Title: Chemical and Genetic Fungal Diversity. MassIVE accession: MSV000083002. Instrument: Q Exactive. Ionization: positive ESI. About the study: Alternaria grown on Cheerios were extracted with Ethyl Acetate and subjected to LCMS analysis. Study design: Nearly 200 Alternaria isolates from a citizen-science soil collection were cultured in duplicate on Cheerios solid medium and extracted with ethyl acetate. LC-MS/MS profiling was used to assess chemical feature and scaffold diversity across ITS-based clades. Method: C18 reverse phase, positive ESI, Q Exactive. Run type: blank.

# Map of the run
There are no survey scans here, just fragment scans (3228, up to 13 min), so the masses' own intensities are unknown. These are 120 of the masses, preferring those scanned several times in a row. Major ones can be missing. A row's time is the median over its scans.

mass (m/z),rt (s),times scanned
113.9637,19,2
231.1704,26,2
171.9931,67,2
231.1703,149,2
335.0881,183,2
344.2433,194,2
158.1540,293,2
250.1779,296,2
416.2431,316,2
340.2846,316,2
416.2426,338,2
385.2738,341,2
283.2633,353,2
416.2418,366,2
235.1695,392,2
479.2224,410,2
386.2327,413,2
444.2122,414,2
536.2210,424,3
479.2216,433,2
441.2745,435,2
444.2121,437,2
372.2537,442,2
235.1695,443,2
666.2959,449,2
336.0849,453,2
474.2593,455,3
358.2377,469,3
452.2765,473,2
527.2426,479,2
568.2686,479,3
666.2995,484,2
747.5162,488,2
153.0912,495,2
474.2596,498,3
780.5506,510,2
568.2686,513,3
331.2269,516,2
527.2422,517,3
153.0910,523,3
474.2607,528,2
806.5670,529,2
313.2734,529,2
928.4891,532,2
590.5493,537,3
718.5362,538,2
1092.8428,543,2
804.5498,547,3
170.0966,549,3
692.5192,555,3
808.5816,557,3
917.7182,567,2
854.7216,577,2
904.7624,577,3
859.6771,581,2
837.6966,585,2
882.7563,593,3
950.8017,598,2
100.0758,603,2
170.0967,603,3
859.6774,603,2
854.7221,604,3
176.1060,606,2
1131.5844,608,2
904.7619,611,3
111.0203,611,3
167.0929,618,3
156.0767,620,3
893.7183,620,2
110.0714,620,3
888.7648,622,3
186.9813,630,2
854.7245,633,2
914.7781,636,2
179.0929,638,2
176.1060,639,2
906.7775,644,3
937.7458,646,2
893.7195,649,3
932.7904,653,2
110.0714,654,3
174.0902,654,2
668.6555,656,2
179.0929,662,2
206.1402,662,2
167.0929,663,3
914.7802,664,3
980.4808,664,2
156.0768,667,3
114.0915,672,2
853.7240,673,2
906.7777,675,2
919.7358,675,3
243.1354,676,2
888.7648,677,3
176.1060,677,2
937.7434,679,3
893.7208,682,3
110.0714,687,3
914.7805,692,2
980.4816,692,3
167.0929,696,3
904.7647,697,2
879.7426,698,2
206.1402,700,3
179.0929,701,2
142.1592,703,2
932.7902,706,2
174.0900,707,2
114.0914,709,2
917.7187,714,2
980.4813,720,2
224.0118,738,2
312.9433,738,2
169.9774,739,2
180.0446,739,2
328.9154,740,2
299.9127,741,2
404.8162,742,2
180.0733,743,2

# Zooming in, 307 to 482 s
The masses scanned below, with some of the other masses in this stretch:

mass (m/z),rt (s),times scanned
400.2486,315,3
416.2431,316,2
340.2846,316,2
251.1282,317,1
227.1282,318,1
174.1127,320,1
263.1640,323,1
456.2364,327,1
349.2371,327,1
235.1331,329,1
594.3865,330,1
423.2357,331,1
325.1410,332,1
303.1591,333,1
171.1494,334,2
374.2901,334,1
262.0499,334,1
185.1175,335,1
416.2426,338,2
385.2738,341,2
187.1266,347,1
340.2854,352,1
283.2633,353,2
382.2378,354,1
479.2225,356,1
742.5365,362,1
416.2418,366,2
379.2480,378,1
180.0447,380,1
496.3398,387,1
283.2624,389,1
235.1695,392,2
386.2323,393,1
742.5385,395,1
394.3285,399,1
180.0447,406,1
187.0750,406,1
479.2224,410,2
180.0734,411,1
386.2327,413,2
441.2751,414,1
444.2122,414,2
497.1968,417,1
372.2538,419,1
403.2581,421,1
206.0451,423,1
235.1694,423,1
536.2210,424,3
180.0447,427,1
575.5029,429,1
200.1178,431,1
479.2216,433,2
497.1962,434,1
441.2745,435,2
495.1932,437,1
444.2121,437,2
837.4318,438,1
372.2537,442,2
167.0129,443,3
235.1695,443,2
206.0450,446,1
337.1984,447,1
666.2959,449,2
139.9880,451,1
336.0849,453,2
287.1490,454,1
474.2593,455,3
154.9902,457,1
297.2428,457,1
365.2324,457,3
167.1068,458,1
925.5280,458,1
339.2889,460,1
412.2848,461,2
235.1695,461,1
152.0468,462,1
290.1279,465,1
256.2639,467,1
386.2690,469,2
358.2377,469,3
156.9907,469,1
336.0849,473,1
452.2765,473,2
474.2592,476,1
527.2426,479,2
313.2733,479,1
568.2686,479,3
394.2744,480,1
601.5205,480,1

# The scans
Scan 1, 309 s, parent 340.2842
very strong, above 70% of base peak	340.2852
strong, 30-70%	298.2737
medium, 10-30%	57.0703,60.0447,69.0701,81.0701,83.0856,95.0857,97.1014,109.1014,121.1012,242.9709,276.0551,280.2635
The ion is C20H38NO3+. Estimated probability 1.00.
Assigned peaks:
- 57.0703 C4H9+
- 60.0447 C2H6NO+
- 69.0701 C5H9+
- 81.0701 C6H9+
- 83.0856 C6H11+
- 95.0857 C7H11+
- 97.1014 C7H13+
- 109.1014 C8H13+
- 121.1012 C9H13+
- 280.2635 C18H34NO+
- 298.2737 C18H36NO2+
- 340.2852 C20H38NO3+ precursor

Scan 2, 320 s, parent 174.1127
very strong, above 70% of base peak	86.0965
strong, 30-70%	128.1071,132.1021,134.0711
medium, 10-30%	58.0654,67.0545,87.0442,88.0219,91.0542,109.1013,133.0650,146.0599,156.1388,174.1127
Ion C8H16NO3+, likely [M+H]+ of C8H15NO3; structure open. Estimated probability 0.71.
Assigned peaks:
- 58.0654 C3H8N+
- 67.0545 C5H7+
- 86.0965 C5H12N+
- 87.0442 C4H7O2+
- 91.0542 C7H7+
- 128.1071 C7H14NO+
- 132.1021 C6H14NO2+
- 174.1127 C8H16NO3+ precursor
Chance of each structure for C8H15NO3 [M+H]+:
- N-Acetyl-allo-isoleucine, CCC(C)C(NC(C)=O)C(=O)O 0.26
- N-acetyl-l-leucine, CC(=O)NC(CC(C)C)C(=O)O 0.10
- N-acetyl-d-norleucine, CCCCC(NC(C)=O)C(=O)O 0.05
- not listed 0.59

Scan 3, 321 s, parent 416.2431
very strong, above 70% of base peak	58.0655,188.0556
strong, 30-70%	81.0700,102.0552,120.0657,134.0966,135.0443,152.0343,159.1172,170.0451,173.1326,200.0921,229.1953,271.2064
Ion C24H34NO5+, likely [M+H]+ of C24H33NO5; structure open. Estimated probability 0.90.
Assigned peaks:
- 58.0655 C3H8N+
- 81.0700 C6H9+
- 102.0552 C4H8NO2+
- 120.0657 C4H10NO3+
- 134.0966 C9H12N+
- 135.0443 C8H7O2+
- 152.0343 C7H6NO3+
- 159.1172 C12H15+
- 170.0451 C7H8NO4+
- 173.1326 C13H17+
- 188.0556 C7H10NO5+
- 200.0921 C9H14NO4+
- 229.1953 C17H25+
- 271.2064 C19H27O+

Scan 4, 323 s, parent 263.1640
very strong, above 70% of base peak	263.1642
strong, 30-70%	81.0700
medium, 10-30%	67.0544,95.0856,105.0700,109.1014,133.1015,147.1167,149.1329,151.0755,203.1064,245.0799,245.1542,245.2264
The ion is C16H23O3+. Estimated probability 1.00.
Assigned peaks:
- 67.0544 C5H7+
- 81.0700 C6H9+
- 95.0856 C7H11+
- 105.0700 C8H9+
- 109.1014 C8H13+
- 133.1015 C10H13+
- 147.1167 C11H15+
- 149.1329 C11H17+
- 151.0755 C9H11O2+
- 203.1064 C13H15O2+
- 245.1542 C16H21O2+
- 263.1642 C16H23O3+ precursor
Chance of each structure for C16H24O4 [M+H-H2O]+:
- CC1CCCC=CC2CC(O)CC2C(O)C=CC(=O)O1 0.28
- not listed 0.72

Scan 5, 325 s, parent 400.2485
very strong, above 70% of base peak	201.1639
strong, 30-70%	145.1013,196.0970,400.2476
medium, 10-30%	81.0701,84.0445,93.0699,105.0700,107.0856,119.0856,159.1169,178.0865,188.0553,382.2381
Formula C24H33NO4, ion [M+H]+. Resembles Altersetin (C(O)(=C1C(=O)C(C(C)O)N=C1O)C1(C)C(C=CC=CC)C=CC2CC(C)CCC21) but not peak for peak; possibly an isomer. Ambiguous: CC=CC=CC1C=CC2CC(C)CCC2C1(C)C(=O)c1c(O)[nH]c(C(C)O)c1O fits too.
Assigned peaks:
- 81.0701 C6H9+
- 84.0445 C4H6NO+
- 93.0699 C7H9+
- 105.0700 C8H9+
- 107.0856 C8H11+
- 119.0856 C9H11+
- 145.1013 C11H13+
- 159.1169 C12H15+
- 178.0865 C10H12NO2+
- 196.0970 C10H14NO3+
- 201.1639 C15H21+
- 382.2381 C24H32NO3+
- 400.2476 C24H34NO4+ precursor

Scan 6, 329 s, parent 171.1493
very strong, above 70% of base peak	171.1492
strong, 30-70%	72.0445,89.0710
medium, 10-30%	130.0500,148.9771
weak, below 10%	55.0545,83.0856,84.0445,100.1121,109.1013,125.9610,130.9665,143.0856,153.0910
Ion C9H19N2O+, likely [M+H]+ of C9H18N2O; structure open. Estimated probability 0.92.
Assigned peaks:
- 55.0545 C4H7+
- 72.0445 C3H6NO+
- 83.0856 C6H11+
- 84.0445 C4H6NO+
- 89.0710 C3H9N2O+
- 100.1121 C6H14N+
- 109.1013 C8H13+
- 171.1492 C9H19N2O+ precursor
Chance of each structure for C9H18N2O [M+H]+:
- 3-Cyclohexyl-1,1-dimethylurea, CN(C)C(=O)NC1CCCCC1 0.14
- not listed 0.86

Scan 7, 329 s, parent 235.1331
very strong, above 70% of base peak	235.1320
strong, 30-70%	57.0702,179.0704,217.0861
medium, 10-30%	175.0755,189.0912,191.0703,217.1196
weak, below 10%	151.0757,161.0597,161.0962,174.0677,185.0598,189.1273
The ion is C14H19O3+. Estimated probability 1.00.
Assigned peaks:
- 57.0702 C4H9+
- 151.0757 C9H11O2+
- 161.0597 C10H9O2+
- 161.0962 C11H13O+
- 175.0755 C11H11O2+
- 179.0704 C10H11O3+
- 189.0912 C12H13O2+
- 189.1273 C13H17O+
- 191.0703 C11H11O3+
- 235.1320 C14H19O3+ precursor
Chance of each structure for C14H18O3 [M+H]+:
- Stiripentol, CC(C)(C)C(O)C=Cc1ccc2c(c1)OCO2 0.15
- not listed 0.85

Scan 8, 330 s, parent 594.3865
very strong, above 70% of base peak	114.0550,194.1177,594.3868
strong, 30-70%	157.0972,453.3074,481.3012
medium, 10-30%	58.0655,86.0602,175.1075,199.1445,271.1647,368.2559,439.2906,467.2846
Ion C30H52N5O7+, likely [M+H]+ of C30H51N5O7; structure open. Estimated probability 0.99. Likely class: Peptidomimetics.
Assigned peaks:
- 58.0655 C3H8N+
- 86.0602 C4H8NO+
- 114.0550 C5H8NO2+
- 157.0972 C7H13N2O2+
- 175.1075 C7H15N2O3+
- 194.1177 C11H16NO2+
- 199.1445 C10H19N2O2+
- 271.1647 C13H23N2O4+
- 368.2559 C21H36O5+•
- 439.2906 C22H39N4O5+
- 453.3074 C23H41N4O5+
- 481.3012 C24H41N4O6+
- 594.3868 C30H52N5O7+ precursor

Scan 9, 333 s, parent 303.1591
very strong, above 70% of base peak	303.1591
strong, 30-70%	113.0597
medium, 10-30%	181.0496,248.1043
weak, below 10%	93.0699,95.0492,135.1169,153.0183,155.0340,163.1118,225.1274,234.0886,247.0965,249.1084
The ion is C18H23O4+. Estimated probability 0.98.
Assigned peaks:
- 93.0699 C7H9+
- 95.0492 C6H7O+
- 113.0597 C6H9O2+
- 135.1169 C10H15+
- 153.0183 C7H5O4+
- 155.0340 C7H7O4+
- 163.1118 C11H15O+
- 181.0496 C9H9O4+
- 225.1274 C16H17O+
- 247.0965 C14H15O4+
- 248.1043 C14H16O4+•
- 303.1591 C18H23O4+ precursor

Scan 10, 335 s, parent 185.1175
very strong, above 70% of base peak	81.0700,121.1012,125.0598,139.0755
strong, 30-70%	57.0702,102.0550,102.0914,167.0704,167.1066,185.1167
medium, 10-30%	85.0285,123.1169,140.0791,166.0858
Ion C10H17O3+, likely [M+H]+ of C10H16O3; structure open. Estimated probability 0.88.
Assigned peaks:
- 57.0702 C4H9+
- 81.0700 C6H9+
- 85.0285 C4H5O2+
- 121.1012 C9H13+
- 123.1169 C9H15+
- 125.0598 C7H9O2+
- 139.0755 C8H11O2+
- 167.1066 C10H15O2+
- 185.1167 C10H17O3+ precursor

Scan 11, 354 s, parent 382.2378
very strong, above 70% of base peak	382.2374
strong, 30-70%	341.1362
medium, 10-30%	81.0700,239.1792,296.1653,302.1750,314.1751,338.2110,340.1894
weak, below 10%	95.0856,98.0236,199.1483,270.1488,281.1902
The ion is C24H32NO3+. Estimated probability 1.00.
Assigned peaks:
- 81.0700 C6H9+
- 95.0856 C7H11+
- 98.0236 C4H4NO2+
- 199.1483 C15H19+
- 239.1792 C18H23+
- 270.1488 C17H20NO2+
- 281.1902 C20H25O+
- 296.1653 C19H22NO2+
- 302.1750 C18H24NO3+
- 314.1751 C19H24NO3+
- 338.2110 C22H28NO2+
- 382.2374 C24H32NO3+ precursor

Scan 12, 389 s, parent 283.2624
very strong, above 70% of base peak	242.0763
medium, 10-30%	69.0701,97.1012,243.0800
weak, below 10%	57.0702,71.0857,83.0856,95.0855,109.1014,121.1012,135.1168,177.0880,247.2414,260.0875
The ion is C18H35O2+. Some main peaks are unassigned, so the spectrum may be mixed.

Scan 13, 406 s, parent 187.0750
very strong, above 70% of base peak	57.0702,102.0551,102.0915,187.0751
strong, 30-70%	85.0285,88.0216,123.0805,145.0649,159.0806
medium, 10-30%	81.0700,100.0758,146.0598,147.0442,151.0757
Ion formula probably C12H11O2+.

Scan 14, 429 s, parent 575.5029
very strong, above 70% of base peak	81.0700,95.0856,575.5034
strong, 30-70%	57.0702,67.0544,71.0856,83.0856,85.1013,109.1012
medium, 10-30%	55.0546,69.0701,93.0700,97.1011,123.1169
Ion C37H67O4+, likely [M+H-H2O]+ of C37H68O5; structure open. Estimated probability 0.95.
Assigned peaks:
- 55.0546 C4H7+
- 57.0702 C4H9+
- 67.0544 C5H7+
- 69.0701 C5H9+
- 71.0856 C5H11+
- 81.0700 C6H9+
- 83.0856 C6H11+
- 85.1013 C6H13+
- 93.0700 C7H9+
- 95.0856 C7H11+
- 97.1011 C7H13+
- 109.1012 C8H13+
- 123.1169 C9H15+
- 575.5034 C37H67O4+ precursor

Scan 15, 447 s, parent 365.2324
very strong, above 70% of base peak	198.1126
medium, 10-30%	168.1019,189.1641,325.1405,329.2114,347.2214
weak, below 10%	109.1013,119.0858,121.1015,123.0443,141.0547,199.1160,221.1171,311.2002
Ion C21H33O5+, likely [M+H]+ of C21H32O5; structure open. Some main peaks are unassigned, so the spectrum may be mixed.

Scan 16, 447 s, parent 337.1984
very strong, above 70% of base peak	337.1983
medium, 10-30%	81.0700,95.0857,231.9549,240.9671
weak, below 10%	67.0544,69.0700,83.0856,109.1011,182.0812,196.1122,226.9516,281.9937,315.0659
Low-mass fragments fit 109.1011 C8H13+, 95.0857 C7H11+, 83.0856 C6H11+, 81.0700 C6H9+, 69.0700 C5H9+, 67.0544 C5H7+.

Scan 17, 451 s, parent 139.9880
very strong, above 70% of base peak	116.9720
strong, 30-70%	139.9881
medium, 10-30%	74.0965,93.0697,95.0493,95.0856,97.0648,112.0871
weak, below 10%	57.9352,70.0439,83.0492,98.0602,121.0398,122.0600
Not annotated.

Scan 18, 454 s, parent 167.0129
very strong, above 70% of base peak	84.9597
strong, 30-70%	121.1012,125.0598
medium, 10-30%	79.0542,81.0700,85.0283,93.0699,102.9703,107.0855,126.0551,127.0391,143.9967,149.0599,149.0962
Ion formula probably C11H3O2+. Possibly formed in the source. Some main peaks are unassigned, so the spectrum may be mixed.

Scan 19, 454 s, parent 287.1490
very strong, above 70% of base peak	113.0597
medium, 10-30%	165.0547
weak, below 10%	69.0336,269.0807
Tentatively C=C(C)C(=O)OCCOCCOCCOC(=O)C(=C)C (C14H22O6, [M+H]+). Estimated probability 0.69. Likely class: Carboxylic acids and derivatives.
Assigned peaks:
- 69.0336 C4H5O+
- 113.0597 C6H9O2+
Chance of each structure for C14H22O6 [M+H]+:
- C=C(C)C(=O)OCCOCCOCCOC(=O)C(=C)C 0.69
- not listed 0.31

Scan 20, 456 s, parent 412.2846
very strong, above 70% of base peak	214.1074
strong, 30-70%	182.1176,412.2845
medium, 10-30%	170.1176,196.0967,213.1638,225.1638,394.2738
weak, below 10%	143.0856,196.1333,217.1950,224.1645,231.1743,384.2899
The ion is C26H38NO3+. Estimated probability 0.99.
Assigned peaks:
- 143.0856 C11H11+
- 170.1176 C9H16NO2+
- 182.1176 C10H16NO2+
- 196.0967 C10H14NO3+
- 196.1333 C11H18NO2+
- 213.1638 C16H21+
- 217.1950 C16H25+
- 224.1645 C13H22NO2+
- 225.1638 C17H21+
- 231.1743 C16H23O+
- 384.2899 C25H38NO2+
- 394.2738 C26H36NO2+
- 412.2845 C26H38NO3+ precursor

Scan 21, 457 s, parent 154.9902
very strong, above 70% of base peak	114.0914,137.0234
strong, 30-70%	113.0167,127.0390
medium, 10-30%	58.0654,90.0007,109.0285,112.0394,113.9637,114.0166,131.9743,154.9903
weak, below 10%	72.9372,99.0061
Likely iron adduct ion: FeC4H7N2O+. A better scan would help confirm this. Estimated probability 0.91.

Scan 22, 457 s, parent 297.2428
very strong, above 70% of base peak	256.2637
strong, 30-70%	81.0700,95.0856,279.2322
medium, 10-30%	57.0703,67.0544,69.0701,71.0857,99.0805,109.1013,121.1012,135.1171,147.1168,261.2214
The ion is C18H33O3+. Estimated probability 1.00.
Assigned peaks:
- 57.0703 C4H9+
- 67.0544 C5H7+
- 69.0701 C5H9+
- 71.0857 C5H11+
- 81.0700 C6H9+
- 95.0856 C7H11+
- 99.0805 C6H11O+
- 109.1013 C8H13+
- 121.1012 C9H13+
- 135.1171 C10H15+
- 147.1168 C11H15+
- 261.2214 C18H29O+
- 279.2322 C18H31O2+

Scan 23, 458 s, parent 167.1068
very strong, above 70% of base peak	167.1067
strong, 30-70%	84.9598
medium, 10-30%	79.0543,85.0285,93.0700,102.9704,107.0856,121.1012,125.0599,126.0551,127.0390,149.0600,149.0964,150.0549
Mass differences fit H2O to 149.0964, C3H6 to 125.0599, CH2O2 to 121.1012, C2H4O2 to 107.0856. Low-mass fragments fit 149.0964 C10H13O+, 125.0599 C7H9O2+, 121.1012 C9H13+, 107.0856 C8H11+, 93.0700 C7H9+, 85.0285 C4H5O2+, 79.0543 C6H7+.

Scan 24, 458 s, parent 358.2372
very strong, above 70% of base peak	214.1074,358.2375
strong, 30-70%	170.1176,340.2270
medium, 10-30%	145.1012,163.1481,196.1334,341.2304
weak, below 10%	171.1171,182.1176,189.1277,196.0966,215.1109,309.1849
Mass differences fit H2O to 340.2270. Low-mass fragments fit 171.1171 C13H15+, 170.1176 C9H16NO2+, 163.1481 C12H19+, 145.1012 C11H13+.

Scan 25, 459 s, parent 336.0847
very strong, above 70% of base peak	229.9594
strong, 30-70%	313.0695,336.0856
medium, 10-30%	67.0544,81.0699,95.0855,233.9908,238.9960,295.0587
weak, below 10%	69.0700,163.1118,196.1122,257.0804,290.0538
Low-mass fragments fit 95.0855 C7H11+, 81.0699 C6H9+, 69.0700 C5H9+, 67.0544 C5H7+.

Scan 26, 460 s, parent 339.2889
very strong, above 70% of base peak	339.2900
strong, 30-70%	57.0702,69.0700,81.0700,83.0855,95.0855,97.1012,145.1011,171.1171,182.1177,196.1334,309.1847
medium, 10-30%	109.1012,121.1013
The ion is C21H39O3+. Estimated probability 0.94.
Assigned peaks:
- 57.0702 C4H9+
- 69.0700 C5H9+
- 81.0700 C6H9+
- 83.0855 C6H11+
- 95.0855 C7H11+
- 97.1012 C7H13+
- 109.1012 C8H13+
- 121.1013 C9H13+
- 145.1011 C11H13+
- 171.1171 C13H15+
- 339.2900 C21H39O3+ precursor

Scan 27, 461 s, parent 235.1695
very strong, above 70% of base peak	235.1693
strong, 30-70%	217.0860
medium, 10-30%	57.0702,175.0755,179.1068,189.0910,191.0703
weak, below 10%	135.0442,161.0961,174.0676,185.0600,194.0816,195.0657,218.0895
Ion C15H23O2+, likely [M+H]+ of C15H22O2; structure open.

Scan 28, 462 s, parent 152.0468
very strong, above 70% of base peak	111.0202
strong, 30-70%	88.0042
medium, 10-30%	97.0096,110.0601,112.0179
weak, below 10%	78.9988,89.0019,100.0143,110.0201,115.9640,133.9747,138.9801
Ion formula probably C6H11KNO+. This ion alone may not settle the call. Estimated probability 0.59.
Assigned peaks:
- 111.0202 C4H8KO+

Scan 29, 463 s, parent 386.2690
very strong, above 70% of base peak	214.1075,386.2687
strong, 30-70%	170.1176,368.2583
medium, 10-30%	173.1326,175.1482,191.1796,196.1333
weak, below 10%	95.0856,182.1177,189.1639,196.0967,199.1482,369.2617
Ion C24H36NO3+, likely [M+H]+ of C24H35NO3; structure open. Estimated probability 0.92.
Assigned peaks:
- 95.0856 C7H11+
- 170.1176 C9H16NO2+
- 173.1326 C13H17+
- 175.1482 C13H19+
- 182.1177 C10H16NO2+
- 189.1639 C14H21+
- 191.1796 C14H23+
- 196.0967 C10H14NO3+
- 196.1333 C11H18NO2+
- 199.1482 C15H19+
- 368.2583 C24H34NO2+
- 386.2687 C24H36NO3+ precursor

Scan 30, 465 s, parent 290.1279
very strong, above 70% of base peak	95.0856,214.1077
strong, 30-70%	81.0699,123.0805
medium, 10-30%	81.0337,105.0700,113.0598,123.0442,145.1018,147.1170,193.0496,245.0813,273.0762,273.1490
Low-mass fragments fit 147.1170 C11H15+, 123.0805 C8H11O+, 123.0442 C7H7O2+, 113.0598 C6H9O2+, 105.0700 C8H9+, 95.0856 C7H11+, 81.0699 C6H9+, 81.0337 C5H5O+.

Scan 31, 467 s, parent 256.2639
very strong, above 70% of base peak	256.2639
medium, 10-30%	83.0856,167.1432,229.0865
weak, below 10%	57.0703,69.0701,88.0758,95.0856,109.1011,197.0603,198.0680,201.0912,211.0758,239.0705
Ion C16H34NO+, likely [M+H]+ of C16H33NO; structure open.

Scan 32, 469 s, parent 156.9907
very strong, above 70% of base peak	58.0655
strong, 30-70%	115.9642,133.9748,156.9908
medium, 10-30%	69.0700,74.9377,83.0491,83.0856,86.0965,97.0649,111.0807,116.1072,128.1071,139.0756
Unknown.

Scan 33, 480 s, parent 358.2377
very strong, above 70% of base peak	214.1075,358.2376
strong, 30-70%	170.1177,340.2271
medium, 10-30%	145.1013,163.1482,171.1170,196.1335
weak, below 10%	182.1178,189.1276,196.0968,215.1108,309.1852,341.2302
Mass differences fit H2O to 340.2271. Low-mass fragments fit 171.1170 C13H15+, 170.1177 C9H16NO2+, 163.1482 C12H19+, 145.1013 C11H13+.

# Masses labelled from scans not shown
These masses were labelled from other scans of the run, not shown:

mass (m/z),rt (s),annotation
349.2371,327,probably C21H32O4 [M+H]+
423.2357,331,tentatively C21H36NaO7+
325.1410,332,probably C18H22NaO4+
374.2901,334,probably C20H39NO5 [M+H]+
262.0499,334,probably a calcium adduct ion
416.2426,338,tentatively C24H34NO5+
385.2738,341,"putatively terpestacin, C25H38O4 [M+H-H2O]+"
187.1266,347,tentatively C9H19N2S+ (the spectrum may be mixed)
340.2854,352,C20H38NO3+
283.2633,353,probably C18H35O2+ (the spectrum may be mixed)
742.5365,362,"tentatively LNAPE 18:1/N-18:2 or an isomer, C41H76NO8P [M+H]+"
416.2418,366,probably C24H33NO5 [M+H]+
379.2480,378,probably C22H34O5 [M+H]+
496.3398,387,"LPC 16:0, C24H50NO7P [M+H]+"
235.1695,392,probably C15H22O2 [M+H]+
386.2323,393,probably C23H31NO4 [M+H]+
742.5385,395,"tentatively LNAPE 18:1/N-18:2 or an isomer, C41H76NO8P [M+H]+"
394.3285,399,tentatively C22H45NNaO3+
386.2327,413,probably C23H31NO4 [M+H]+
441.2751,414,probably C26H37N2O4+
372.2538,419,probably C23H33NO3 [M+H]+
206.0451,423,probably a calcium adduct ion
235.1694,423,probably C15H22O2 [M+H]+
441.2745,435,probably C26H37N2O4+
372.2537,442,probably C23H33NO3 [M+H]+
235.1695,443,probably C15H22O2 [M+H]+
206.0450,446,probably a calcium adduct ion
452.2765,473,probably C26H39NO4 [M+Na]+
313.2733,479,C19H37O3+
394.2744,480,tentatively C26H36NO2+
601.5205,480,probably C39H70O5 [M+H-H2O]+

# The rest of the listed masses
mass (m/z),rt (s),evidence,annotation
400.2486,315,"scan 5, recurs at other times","tentatively Altersetin or an isomer, C24H33NO4 [M+H]+ (perhaps background, or a peak's tail)"
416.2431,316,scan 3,probably C24H33NO5 [M+H]+
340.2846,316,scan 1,C20H38NO3+
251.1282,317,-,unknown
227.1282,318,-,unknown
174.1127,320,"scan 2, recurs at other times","probably C8H15NO3 [M+H]+ (perhaps background, or a peak's tail)"
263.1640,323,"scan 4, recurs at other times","C16H23O3+ (perhaps background, or a peak's tail)"
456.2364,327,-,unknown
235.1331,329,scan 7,C14H19O3+
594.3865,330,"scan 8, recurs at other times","probably C30H51N5O7 [M+H]+ (perhaps background, or a peak's tail)"
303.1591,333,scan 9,C18H23O4+
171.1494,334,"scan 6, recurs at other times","probably C9H18N2O [M+H]+ (perhaps background, or a peak's tail)"
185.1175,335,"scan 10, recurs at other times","probably C10H16O3 [M+H]+ (perhaps background, or a peak's tail)"
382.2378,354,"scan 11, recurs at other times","C24H32NO3+ (perhaps background, or a peak's tail)"
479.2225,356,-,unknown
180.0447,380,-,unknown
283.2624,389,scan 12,probably C18H35O2+ (the spectrum may be mixed)
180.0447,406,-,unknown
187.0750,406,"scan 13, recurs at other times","tentatively C12H11O2+ (perhaps background, or a peak's tail)"
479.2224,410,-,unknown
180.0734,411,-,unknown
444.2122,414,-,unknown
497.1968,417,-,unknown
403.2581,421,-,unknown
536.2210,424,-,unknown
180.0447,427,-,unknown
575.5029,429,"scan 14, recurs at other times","probably C37H68O5 [M+H-H2O]+ (perhaps background, or a peak's tail)"
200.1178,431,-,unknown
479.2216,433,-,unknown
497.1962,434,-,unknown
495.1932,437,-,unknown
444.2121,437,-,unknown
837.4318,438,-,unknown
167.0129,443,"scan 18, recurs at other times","tentatively C11H3O2+ (the spectrum may be mixed) (perhaps background, or a peak's tail)"
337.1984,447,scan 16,unknown
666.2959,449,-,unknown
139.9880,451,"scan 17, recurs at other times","unknown (perhaps background, or a peak's tail)"
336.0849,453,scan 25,unknown
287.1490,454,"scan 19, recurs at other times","tentatively C=C(C)C(=O)OCCOCCOCCOC(=O)C(=C)C, C14H22O6 [M+H]+, usually a lab contaminant (perhaps background, or a peak's tail)"
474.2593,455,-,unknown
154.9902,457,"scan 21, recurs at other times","probably an iron adduct ion (perhaps background, or a peak's tail)"
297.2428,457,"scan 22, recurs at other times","C18H33O3+ (perhaps background, or a peak's tail)"
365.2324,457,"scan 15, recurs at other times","probably C21H32O5 [M+H]+ (the spectrum may be mixed) (perhaps background, or a peak's tail)"
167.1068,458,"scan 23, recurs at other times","unknown (perhaps background, or a peak's tail)"
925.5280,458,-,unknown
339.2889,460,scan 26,C21H39O3+
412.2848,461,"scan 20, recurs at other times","C26H38NO3+ (perhaps background, or a peak's tail)"
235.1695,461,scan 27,probably C15H22O2 [M+H]+
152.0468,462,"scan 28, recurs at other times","tentatively C6H11KNO+ (perhaps background, or a peak's tail)"
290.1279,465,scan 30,unknown
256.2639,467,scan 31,probably C16H33NO [M+H]+
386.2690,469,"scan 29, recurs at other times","probably C24H35NO3 [M+H]+ (perhaps background, or a peak's tail)"
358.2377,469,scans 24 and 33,unknown
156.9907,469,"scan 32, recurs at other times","unknown (perhaps background, or a peak's tail)"
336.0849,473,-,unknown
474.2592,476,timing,probably [M+2Na-H]+ of the molecule that gives 452.2765 (C26H39NO4)
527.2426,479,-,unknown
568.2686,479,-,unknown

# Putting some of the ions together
- At 473 s, 2 masses probably come from one molecule, C26H39NO4: 452.2765 [M+Na]+ and 474.2592 [M+2Na-H]+.